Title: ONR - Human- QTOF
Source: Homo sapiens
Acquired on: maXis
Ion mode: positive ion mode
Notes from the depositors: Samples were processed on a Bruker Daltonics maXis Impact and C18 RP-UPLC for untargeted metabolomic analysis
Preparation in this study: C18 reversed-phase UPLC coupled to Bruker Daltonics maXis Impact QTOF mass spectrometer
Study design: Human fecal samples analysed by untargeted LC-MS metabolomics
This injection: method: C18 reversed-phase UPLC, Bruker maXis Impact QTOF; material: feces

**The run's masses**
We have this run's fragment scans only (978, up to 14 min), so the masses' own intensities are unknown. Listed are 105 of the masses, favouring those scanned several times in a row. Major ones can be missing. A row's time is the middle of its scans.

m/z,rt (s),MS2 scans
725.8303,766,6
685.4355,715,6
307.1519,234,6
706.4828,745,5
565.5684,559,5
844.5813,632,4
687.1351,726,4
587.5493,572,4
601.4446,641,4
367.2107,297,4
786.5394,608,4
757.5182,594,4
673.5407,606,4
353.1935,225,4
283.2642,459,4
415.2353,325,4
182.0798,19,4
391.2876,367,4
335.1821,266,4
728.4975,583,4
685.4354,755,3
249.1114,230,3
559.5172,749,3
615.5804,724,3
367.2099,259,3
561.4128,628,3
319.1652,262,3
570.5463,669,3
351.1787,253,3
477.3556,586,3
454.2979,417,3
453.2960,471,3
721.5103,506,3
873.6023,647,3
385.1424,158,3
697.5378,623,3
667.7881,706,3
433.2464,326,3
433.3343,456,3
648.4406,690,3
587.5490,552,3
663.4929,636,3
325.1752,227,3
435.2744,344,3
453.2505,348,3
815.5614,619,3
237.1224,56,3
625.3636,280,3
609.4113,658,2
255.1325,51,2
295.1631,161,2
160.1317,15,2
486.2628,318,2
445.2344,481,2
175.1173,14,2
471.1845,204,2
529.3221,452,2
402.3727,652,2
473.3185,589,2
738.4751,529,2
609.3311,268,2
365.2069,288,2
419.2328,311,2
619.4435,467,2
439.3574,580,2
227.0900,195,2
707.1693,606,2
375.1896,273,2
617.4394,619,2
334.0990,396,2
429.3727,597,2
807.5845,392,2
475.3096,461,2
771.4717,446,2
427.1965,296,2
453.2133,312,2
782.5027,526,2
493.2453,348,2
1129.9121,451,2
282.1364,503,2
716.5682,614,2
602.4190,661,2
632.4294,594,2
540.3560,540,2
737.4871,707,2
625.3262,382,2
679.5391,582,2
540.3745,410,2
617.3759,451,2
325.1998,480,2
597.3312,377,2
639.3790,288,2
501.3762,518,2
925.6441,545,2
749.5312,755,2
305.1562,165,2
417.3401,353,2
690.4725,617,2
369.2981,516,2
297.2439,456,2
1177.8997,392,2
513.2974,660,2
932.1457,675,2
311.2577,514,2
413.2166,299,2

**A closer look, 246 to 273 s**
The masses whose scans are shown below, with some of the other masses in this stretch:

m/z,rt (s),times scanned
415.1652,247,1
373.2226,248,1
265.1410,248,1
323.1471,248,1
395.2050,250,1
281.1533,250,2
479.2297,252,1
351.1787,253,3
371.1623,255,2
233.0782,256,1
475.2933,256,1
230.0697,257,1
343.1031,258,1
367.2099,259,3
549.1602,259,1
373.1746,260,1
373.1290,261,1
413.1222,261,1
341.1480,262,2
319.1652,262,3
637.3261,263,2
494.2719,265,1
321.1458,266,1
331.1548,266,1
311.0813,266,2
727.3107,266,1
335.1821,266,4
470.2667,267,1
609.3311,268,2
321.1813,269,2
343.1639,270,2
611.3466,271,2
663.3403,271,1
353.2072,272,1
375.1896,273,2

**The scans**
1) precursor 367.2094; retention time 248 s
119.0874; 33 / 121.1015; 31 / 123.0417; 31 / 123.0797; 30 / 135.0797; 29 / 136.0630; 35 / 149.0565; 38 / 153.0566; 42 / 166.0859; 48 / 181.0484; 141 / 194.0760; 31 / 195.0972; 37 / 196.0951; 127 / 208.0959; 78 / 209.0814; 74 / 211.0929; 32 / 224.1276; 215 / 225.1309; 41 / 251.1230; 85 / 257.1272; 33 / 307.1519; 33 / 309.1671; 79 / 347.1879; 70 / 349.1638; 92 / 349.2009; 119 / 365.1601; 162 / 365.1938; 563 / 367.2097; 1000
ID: Ion formula probably C18H32NaO6+. A better scan would help confirm this.

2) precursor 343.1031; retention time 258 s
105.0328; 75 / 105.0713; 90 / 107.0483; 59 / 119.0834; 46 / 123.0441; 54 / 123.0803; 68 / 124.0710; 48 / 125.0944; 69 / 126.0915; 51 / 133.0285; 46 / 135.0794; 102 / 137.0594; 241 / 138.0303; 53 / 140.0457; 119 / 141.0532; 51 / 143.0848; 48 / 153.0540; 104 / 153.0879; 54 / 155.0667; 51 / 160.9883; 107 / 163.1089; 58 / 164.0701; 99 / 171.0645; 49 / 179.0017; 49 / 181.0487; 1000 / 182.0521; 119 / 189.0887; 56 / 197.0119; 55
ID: Ion formula probably C15H19O9+.
Peak assignments:
- 105.0328 C7H5O+
- 105.0713 C8H9+
- 107.0483 C7H7O+
- 119.0834 C9H11+
- 123.0441 C7H7O2+
- 123.0803 C8H11O+
- 125.0944 C8H13O+
- 133.0285 C8H5O2+
- 135.0794 C9H11O+
- 137.0594 C8H9O2+
- 141.0532 C7H9O3+
- 143.0848 C11H11+
- 153.0540 C8H9O3+
- 171.0645 C8H11O4+
- 181.0487 C9H9O4+
- 189.0887 C12H13O2+

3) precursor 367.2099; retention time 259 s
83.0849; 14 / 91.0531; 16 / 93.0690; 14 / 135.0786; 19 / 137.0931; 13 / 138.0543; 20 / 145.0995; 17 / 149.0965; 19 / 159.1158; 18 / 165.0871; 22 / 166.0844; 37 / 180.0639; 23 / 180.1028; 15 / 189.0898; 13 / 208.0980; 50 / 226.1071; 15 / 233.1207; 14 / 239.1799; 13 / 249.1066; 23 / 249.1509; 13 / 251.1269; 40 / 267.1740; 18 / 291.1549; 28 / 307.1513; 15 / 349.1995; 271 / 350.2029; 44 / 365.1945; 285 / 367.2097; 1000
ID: Ion formula probably C18H32NaO6+.

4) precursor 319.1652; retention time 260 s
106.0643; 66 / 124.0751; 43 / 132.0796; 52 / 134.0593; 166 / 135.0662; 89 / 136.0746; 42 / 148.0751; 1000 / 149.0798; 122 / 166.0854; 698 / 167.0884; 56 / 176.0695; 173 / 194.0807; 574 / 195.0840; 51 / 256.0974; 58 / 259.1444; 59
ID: Ion C17H23N2O4+, likely [M+H]+ of C17H22N2O4; structure open.
Peak assignments:
- 106.0643 C7H8N+
- 124.0751 C7H10NO+
- 132.0796 C9H10N+
- 134.0593 C8H8NO+
- 135.0662 C5H11O4+
- 136.0746 C8H10NO+
- 148.0751 C9H10NO+
- 166.0854 C9H12NO2+
- 176.0695 C10H10NO2+
- 194.0807 C10H12NO3+
- 256.0974 C15H14NO3+
- 259.1444 C15H19N2O2+ (C2H4O2 lost)

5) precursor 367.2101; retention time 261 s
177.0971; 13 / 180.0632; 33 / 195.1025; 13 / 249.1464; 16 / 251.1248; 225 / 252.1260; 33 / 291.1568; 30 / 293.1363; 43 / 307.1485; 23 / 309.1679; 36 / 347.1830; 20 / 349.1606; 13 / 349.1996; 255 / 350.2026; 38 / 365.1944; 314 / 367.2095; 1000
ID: Ion formula probably C20H31O6+.
Peak assignments:
- 195.1025 C11H15O3+
- 249.1464 C15H21O3+
- 251.1248 C14H19O4+
- 291.1568 C17H23O4+ (C3H8O2 lost)
- 293.1363 C16H21O5+ (C4H10O lost)
- 309.1679 C17H25O5+ (C3H6O lost)
- 349.1996 C20H29O5+ (H2O lost)
- 367.2095 C20H31O6+ (precursor)

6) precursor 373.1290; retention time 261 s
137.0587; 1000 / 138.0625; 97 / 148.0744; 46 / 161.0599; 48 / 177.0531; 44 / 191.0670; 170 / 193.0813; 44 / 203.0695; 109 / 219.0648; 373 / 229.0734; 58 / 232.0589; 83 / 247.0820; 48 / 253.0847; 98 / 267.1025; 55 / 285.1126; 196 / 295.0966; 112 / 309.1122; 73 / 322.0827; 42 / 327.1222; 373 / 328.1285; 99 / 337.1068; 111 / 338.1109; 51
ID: Ion C20H21O7+, likely [M+H]+ of C20H20O7; structure open.
Peak assignments:
- 137.0587 C8H9O2+
- 161.0599 C10H9O2+
- 177.0531 C10H9O3+
- 203.0695 C12H11O3+
- 219.0648 C12H11O4+
- 247.0820 C10H15O7+
- 253.0847 C16H13O3+
- 267.1025 C17H15O3+
- 285.1126 C17H17O4+ (C3H4O3 lost)
- 295.0966 C18H15O4+ (C2H6O3 lost)
- 309.1122 C19H17O4+ (CH2O2 + H2O lost)
- 327.1222 C19H19O5+ (CH2O2 lost)
- 337.1068 C20H17O5+ (2 H2O lost)

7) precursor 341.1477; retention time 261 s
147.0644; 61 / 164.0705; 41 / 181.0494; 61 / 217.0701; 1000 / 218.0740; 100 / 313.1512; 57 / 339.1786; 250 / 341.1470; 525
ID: Appears at about the same time as scan 4, and together they fit one molecule, C17H22N2O4, as [M+H]+ there and [M+Na]+ here. So this ion is probably C17H22N2NaO4+.
Peak assignments:
- 147.0644 C6H11O4+
- 164.0705 C9H10NO2+
- 181.0494 C9H9O4+
- 313.1512 C16H22N2NaO3+ (CO lost)

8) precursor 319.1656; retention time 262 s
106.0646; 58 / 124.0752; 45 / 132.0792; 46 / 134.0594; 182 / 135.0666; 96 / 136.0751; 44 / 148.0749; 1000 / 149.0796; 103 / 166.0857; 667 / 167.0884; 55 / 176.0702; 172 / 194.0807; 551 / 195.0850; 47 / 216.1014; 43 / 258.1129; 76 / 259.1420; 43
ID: Ion C17H23N2O4+, likely [M+H]+ of C17H22N2O4; structure open.
Peak assignments:
- 106.0646 C7H8N+
- 124.0752 C7H10NO+
- 132.0792 C9H10N+
- 134.0594 C8H8NO+
- 136.0751 C8H10NO+
- 148.0749 C9H10NO+
- 166.0857 C9H12NO2+
- 176.0702 C10H10NO2+
- 194.0807 C10H12NO3+
- 216.1014 C13H14NO2+
- 258.1129 C15H16NO3+ (C2H7NO lost)
- 259.1420 C15H19N2O2+ (C2H4O2 lost)

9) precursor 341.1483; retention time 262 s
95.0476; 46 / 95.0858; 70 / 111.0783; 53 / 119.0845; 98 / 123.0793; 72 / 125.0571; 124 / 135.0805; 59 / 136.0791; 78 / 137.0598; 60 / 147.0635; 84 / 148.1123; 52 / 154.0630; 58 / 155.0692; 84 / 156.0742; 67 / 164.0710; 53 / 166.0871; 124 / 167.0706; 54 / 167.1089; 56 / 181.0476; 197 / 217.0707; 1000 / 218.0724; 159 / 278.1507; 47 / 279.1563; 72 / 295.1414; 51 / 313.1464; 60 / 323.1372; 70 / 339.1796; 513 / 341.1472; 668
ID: Comes out with scan 4, and together they fit one molecule, C17H22N2O4, as [M+H]+ there and [M+Na]+ here. The ion is then C17H22N2NaO4+.
Peak assignments:
- 95.0858 C7H11+
- 125.0571 C5H10NaO2+
- 135.0805 C9H11O+
- 137.0598 C8H9O2+
- 147.0635 C6H11O4+
- 148.1123 C10H14N+
- 164.0710 C9H10NO2+
- 166.0871 C9H12NO2+
- 167.0706 C9H11O3+
- 295.1414 C16H20N2NaO2+ (CH2O2 lost)
- 323.1372 C17H20N2NaO3+ (H2O lost)
- 341.1472 C17H22N2NaO4+ (precursor)

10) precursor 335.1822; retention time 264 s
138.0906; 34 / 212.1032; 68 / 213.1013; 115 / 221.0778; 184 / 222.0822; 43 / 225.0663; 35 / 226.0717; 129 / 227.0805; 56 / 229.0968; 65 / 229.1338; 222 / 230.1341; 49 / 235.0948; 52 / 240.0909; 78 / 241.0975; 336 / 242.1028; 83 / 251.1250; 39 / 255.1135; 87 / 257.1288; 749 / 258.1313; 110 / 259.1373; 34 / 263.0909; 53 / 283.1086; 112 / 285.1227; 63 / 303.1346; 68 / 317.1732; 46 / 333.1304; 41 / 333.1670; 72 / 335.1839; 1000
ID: Ion formula probably C17H28NaO5+. A better scan would help confirm this. Much of the strong signal is not assigned to this ion.

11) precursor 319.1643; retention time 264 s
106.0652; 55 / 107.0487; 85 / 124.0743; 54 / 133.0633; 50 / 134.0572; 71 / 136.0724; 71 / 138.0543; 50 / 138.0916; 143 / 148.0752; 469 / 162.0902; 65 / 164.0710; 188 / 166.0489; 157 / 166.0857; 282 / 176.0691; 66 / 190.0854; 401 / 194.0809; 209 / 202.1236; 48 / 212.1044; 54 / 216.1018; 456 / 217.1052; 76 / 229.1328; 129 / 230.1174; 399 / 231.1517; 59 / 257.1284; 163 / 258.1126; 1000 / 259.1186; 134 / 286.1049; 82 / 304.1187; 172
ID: Ion C17H23N2O4+, likely [M+H]+ of C17H22N2O4; structure open. A better scan would help confirm this.
Peak assignments:
- 106.0652 C7H8N+
- 107.0487 C7H7O+
- 124.0743 C7H10NO+
- 133.0633 C9H9O+
- 138.0543 C7H8NO2+
- 138.0916 C8H12NO+
- 148.0752 C9H10NO+
- 162.0902 C10H12NO+
- 164.0710 C9H10NO2+
- 166.0489 C8H8NO3+
- 166.0857 C9H12NO2+
- 176.0691 C10H10NO2+
- 190.0854 C11H12NO2+
- 194.0809 C10H12NO3+
- 202.1236 C13H16NO+
- 212.1044 C14H14NO+
- 216.1018 C13H14NO2+
- 229.1328 C14H17N2O+ (C3H6O3 lost)
- 230.1174 C14H16NO2+ (C3H7NO2 lost)
- 257.1284 C15H17N2O2+ (C2H6O2 lost)
- 258.1126 C15H16NO3+ (C2H7NO lost)

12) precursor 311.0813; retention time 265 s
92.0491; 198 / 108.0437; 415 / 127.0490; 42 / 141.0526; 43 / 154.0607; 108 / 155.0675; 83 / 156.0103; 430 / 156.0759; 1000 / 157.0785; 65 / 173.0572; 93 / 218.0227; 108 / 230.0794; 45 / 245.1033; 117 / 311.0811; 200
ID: Likely Sulfadimethoxine, COc1cc(NS(=O)(=O)c2ccc(N)cc2)nc(OC)n1 (C12H14N4O4S, [M+H]+). Class: Benzene and substituted derivatives.
Candidates for C12H14N4O4S [M+H]+, with the chance of each:
- Sulfadimethoxine, COc1cc(NS(=O)(=O)c2ccc(N)cc2)nc(OC)n1: 0.79
- sulphamoprine, COc1cc(OC)nc(NS(=O)(=O)c2ccc(N)cc2)n1: 0.09
- Sulfadoxine, COc1ncnc(NS(=O)(=O)c2ccc(N)cc2)c1OC: 0.05
- other: 0.07
Peak assignments:
- 92.0491 C6H6N+ from *c1ccc(N)cc1
- 108.0437 C6H6NO+
- 127.0490 C5H7N2O2+
- 154.0607 C6H8N3O2+ from *Nc1cc(OC)nc(OC)n1
- 156.0103 C6H6NO2S+ from *S(=O)(=O)c1ccc(N)cc1
- 156.0759 C6H10N3O2+ from *Nc1cc(OC)nc(OC)n1
- 218.0227 C6H8N3O4S+ from *S(=O)(=O)Nc1cc(OC)nc(OC)n1
- 245.1033 C12H13N4O2+ (H2O2S lost)
- 311.0811 C12H15N4O4S+ (precursor)

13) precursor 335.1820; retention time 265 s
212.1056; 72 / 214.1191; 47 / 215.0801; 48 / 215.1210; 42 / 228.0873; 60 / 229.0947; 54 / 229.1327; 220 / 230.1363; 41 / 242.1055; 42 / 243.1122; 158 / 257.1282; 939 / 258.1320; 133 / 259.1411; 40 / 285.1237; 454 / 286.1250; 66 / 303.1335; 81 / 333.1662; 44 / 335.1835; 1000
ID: Ion formula probably C17H28NaO5+. A better scan would help confirm this. Much of the strong signal is not assigned to this ion.

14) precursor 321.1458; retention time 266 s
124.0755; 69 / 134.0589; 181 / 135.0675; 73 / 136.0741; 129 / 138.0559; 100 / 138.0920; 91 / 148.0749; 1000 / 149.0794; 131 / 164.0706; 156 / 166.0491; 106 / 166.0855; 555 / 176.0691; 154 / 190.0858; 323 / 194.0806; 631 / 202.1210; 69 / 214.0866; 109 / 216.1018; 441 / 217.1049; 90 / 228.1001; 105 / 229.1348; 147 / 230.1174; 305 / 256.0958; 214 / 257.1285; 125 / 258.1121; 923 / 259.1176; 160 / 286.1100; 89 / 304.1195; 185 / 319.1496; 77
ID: Ion formula C16H21N2O5+; adduct and structure open. A better scan would help confirm this.
Peak assignments:
- 124.0755 C7H10NO+
- 134.0589 C8H8NO+
- 136.0741 C8H10NO+
- 138.0559 C7H8NO2+
- 138.0920 C8H12NO+
- 148.0749 C9H10NO+
- 164.0706 C9H10NO2+
- 166.0491 C8H8NO3+
- 166.0855 C9H12NO2+
- 176.0691 C10H10NO2+
- 190.0858 C11H12NO2+
- 194.0806 C10H12NO3+
- 202.1210 C13H16NO+
- 214.0866 C13H12NO2+
- 216.1018 C13H14NO2+
- 228.1001 C14H14NO2+ (C2H7NO3 lost)
- 229.1348 C14H17N2O+ (C2H4O4 lost)
- 230.1174 C14H16NO2+ (C2H5NO3 lost)
- 256.0958 C15H14NO3+
- 257.1285 C15H17N2O2+ (CH2O2 + H2O lost)
- 258.1121 C15H16NO3+ (CH5NO2 lost)
- 304.1195 C16H18NO5+ (NH3 lost)

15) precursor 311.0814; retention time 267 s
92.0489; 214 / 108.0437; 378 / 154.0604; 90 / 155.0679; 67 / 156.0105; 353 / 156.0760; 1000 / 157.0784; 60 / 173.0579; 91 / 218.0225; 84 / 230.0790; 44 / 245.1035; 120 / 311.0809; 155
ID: Likely Sulfadimethoxine, COc1cc(NS(=O)(=O)c2ccc(N)cc2)nc(OC)n1 (C12H14N4O4S, [M+H]+). Class: Benzene and substituted derivatives.
Candidates for C12H14N4O4S [M+H]+, with the chance of each:
- Sulfadimethoxine, COc1cc(NS(=O)(=O)c2ccc(N)cc2)nc(OC)n1: 0.79
- sulphamoprine, COc1cc(OC)nc(NS(=O)(=O)c2ccc(N)cc2)n1: 0.09
- Sulfadoxine, COc1ncnc(NS(=O)(=O)c2ccc(N)cc2)c1OC: 0.05
- other: 0.07
Peak assignments:
- 92.0489 C6H6N+ from *c1ccc(N)cc1
- 108.0437 C6H6NO+
- 154.0604 C6H8N3O2+ from *Nc1cc(OC)nc(OC)n1
- 156.0105 C6H6NO2S+ from *S(=O)(=O)c1ccc(N)cc1
- 156.0760 C6H10N3O2+ from *Nc1cc(OC)nc(OC)n1
- 218.0225 C6H8N3O4S+ from *S(=O)(=O)Nc1cc(OC)nc(OC)n1
- 245.1035 C12H13N4O2+ (H2O2S lost)
- 311.0809 C12H15N4O4S+ (precursor)

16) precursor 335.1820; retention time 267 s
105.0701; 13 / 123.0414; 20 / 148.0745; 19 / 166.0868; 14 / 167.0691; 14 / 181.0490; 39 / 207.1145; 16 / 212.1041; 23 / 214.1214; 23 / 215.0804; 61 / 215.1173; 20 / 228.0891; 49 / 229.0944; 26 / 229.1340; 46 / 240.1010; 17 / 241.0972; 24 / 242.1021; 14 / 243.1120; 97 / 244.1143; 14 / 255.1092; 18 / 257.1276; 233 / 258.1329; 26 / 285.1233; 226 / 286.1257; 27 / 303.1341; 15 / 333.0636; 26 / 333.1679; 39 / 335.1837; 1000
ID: Ion formula probably C17H28NaO5+. A better scan would help confirm this.

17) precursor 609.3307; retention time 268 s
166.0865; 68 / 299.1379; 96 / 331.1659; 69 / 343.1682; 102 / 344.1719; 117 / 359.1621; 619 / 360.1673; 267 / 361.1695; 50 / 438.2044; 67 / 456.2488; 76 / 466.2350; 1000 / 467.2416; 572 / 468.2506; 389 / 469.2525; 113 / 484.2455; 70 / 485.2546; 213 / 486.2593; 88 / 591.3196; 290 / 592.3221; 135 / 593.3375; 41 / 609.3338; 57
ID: Ion C33H45N4O7+, likely [M+H]+ of C33H44N4O7; structure open. Class: Tetrapyrroles and derivatives.
Peak assignments:
- 166.0865 C9H12NO2+
- 299.1379 C17H19N2O3+
- 343.1682 C24H23O2+
- 438.2044 C24H28N3O5+
- 467.2416 C28H35O6+
- 485.2546 C28H37O7+
- 591.3196 C33H43N4O6+ (H2O lost)

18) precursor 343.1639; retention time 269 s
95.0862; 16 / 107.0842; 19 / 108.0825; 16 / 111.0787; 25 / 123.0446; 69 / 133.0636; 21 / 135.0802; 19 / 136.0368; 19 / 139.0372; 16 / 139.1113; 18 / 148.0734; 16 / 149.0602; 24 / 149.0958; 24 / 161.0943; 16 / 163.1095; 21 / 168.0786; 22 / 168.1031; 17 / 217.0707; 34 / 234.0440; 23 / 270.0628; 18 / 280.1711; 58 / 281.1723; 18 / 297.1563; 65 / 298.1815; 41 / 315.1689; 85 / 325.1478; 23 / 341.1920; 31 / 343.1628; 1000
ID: Ion formula probably C17H24N2NaO4+. A better scan would help confirm this.
Peak assignments:
- 95.0862 C7H11+
- 123.0446 C7H7O2+
- 135.0802 C9H11O+
- 136.0368 C5H7NNaO2+
- 139.1113 C9H15O+
- 149.0602 C9H9O2+
- 149.0958 C10H13O+
- 168.1031 C9H14NO2+
- 297.1563 C16H22N2NaO2+ (CH2O2 lost)
- 315.1689 C16H24N2NaO3+ (CO lost)
- 325.1478 C17H22N2NaO3+ (H2O lost)
- 343.1628 C17H24N2NaO4+ (precursor)

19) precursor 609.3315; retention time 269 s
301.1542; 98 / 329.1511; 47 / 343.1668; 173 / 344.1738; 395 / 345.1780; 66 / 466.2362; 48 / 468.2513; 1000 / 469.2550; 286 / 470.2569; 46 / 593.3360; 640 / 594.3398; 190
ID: Ion C33H45N4O7+, likely [M+H]+ of C33H44N4O7; structure open. Class: Tetrapyrroles and derivatives. A better scan would help confirm this.
Peak assignments:
- 344.1738 C22H22N3O+

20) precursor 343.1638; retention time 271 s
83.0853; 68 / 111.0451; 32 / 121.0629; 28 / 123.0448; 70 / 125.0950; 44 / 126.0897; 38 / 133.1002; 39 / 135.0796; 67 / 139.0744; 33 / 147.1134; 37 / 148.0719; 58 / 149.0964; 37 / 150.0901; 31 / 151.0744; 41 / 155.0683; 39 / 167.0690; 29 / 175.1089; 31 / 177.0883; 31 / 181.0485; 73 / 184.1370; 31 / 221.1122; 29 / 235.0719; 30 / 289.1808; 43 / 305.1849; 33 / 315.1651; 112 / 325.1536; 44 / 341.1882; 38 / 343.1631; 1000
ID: Ion formula probably C17H24N2NaO4+. A better scan would help confirm this.
Peak assignments:
- 83.0853 C6H11+
- 111.0451 C6H7O2+
- 123.0448 C7H7O2+
- 133.1002 C10H13+
- 135.0796 C9H11O+
- 139.0744 C8H11O2+
- 148.0719 C7H11NNaO+
- 149.0964 C10H13O+
- 151.0744 C9H11O2+
- 221.1122 C11H18NaO3+
- 315.1651 C16H24N2NaO3+ (CO lost)
- 325.1536 C17H22N2NaO3+ (H2O lost)
- 343.1631 C17H24N2NaO4+ (precursor)

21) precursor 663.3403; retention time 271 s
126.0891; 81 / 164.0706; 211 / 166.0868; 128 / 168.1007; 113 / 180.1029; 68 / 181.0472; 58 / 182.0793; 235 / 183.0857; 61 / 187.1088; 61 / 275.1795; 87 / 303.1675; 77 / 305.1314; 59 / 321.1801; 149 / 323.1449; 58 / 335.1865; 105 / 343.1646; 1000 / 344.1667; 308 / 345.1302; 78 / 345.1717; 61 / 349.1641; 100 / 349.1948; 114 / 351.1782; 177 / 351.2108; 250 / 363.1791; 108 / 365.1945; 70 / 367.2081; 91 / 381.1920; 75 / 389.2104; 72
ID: Ion C34H48N4NaO8+, likely [2M+Na]+ of C17H24N2O4; structure open. This ion alone may not settle the call.
Peak assignments:
- 164.0706 C9H10NO2+
- 166.0868 C9H12NO2+
- 180.1029 C10H14NO2+
- 275.1795 C21H23+

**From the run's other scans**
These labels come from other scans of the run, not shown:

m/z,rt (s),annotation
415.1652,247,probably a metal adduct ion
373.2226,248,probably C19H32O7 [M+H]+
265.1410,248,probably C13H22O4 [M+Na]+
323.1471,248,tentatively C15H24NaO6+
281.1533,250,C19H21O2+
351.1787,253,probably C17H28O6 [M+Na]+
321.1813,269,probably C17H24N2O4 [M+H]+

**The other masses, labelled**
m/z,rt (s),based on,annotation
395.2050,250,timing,probably [M+Na]+ of the molecule that gives 373.2226 (C19H32O7)
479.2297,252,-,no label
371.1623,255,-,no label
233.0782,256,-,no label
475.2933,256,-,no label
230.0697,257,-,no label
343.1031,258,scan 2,tentatively C15H19O9+
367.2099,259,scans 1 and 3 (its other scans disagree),tentatively C18H32NaO6+
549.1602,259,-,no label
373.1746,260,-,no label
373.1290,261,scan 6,probably C20H20O7 [M+H]+
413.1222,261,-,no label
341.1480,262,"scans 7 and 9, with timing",probably [M+Na]+ of the molecule that gives 319.1652 (C17H22N2O4)
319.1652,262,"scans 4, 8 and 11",probably C17H22N2O4 [M+H]+
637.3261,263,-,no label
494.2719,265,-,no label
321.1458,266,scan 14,probably C16H21N2O5+
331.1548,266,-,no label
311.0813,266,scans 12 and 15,"likely Sulfadimethoxine, C12H14N4O4S [M+H]+, often an added standard"
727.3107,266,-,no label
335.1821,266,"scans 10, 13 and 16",tentatively C17H28NaO5+ (the spectrum may be mixed)
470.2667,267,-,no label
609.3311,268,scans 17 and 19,probably C33H44N4O7 [M+H]+
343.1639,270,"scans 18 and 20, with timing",probably [M+Na]+ of the molecule that gives 321.1813 (C17H24N2O4)
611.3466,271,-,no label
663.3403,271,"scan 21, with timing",probably [2M+Na]+ of the molecule that gives 321.1813 (C17H24N2O4)
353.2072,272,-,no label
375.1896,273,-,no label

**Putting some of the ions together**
- At 248 s, 2 masses probably come from one molecule, C19H32O7: 373.2226 [M+H]+ and 395.2050 [M+Na]+.
- At 262 s, 2 masses probably come from one molecule, C17H22N2O4: 319.1652 [M+H]+ and 341.1480 [M+Na]+.
- At 269 s, 3 masses probably come from one molecule, C17H24N2O4: 321.1813 [M+H]+, 343.1639 [M+Na]+ and 663.3403 [2M+Na]+.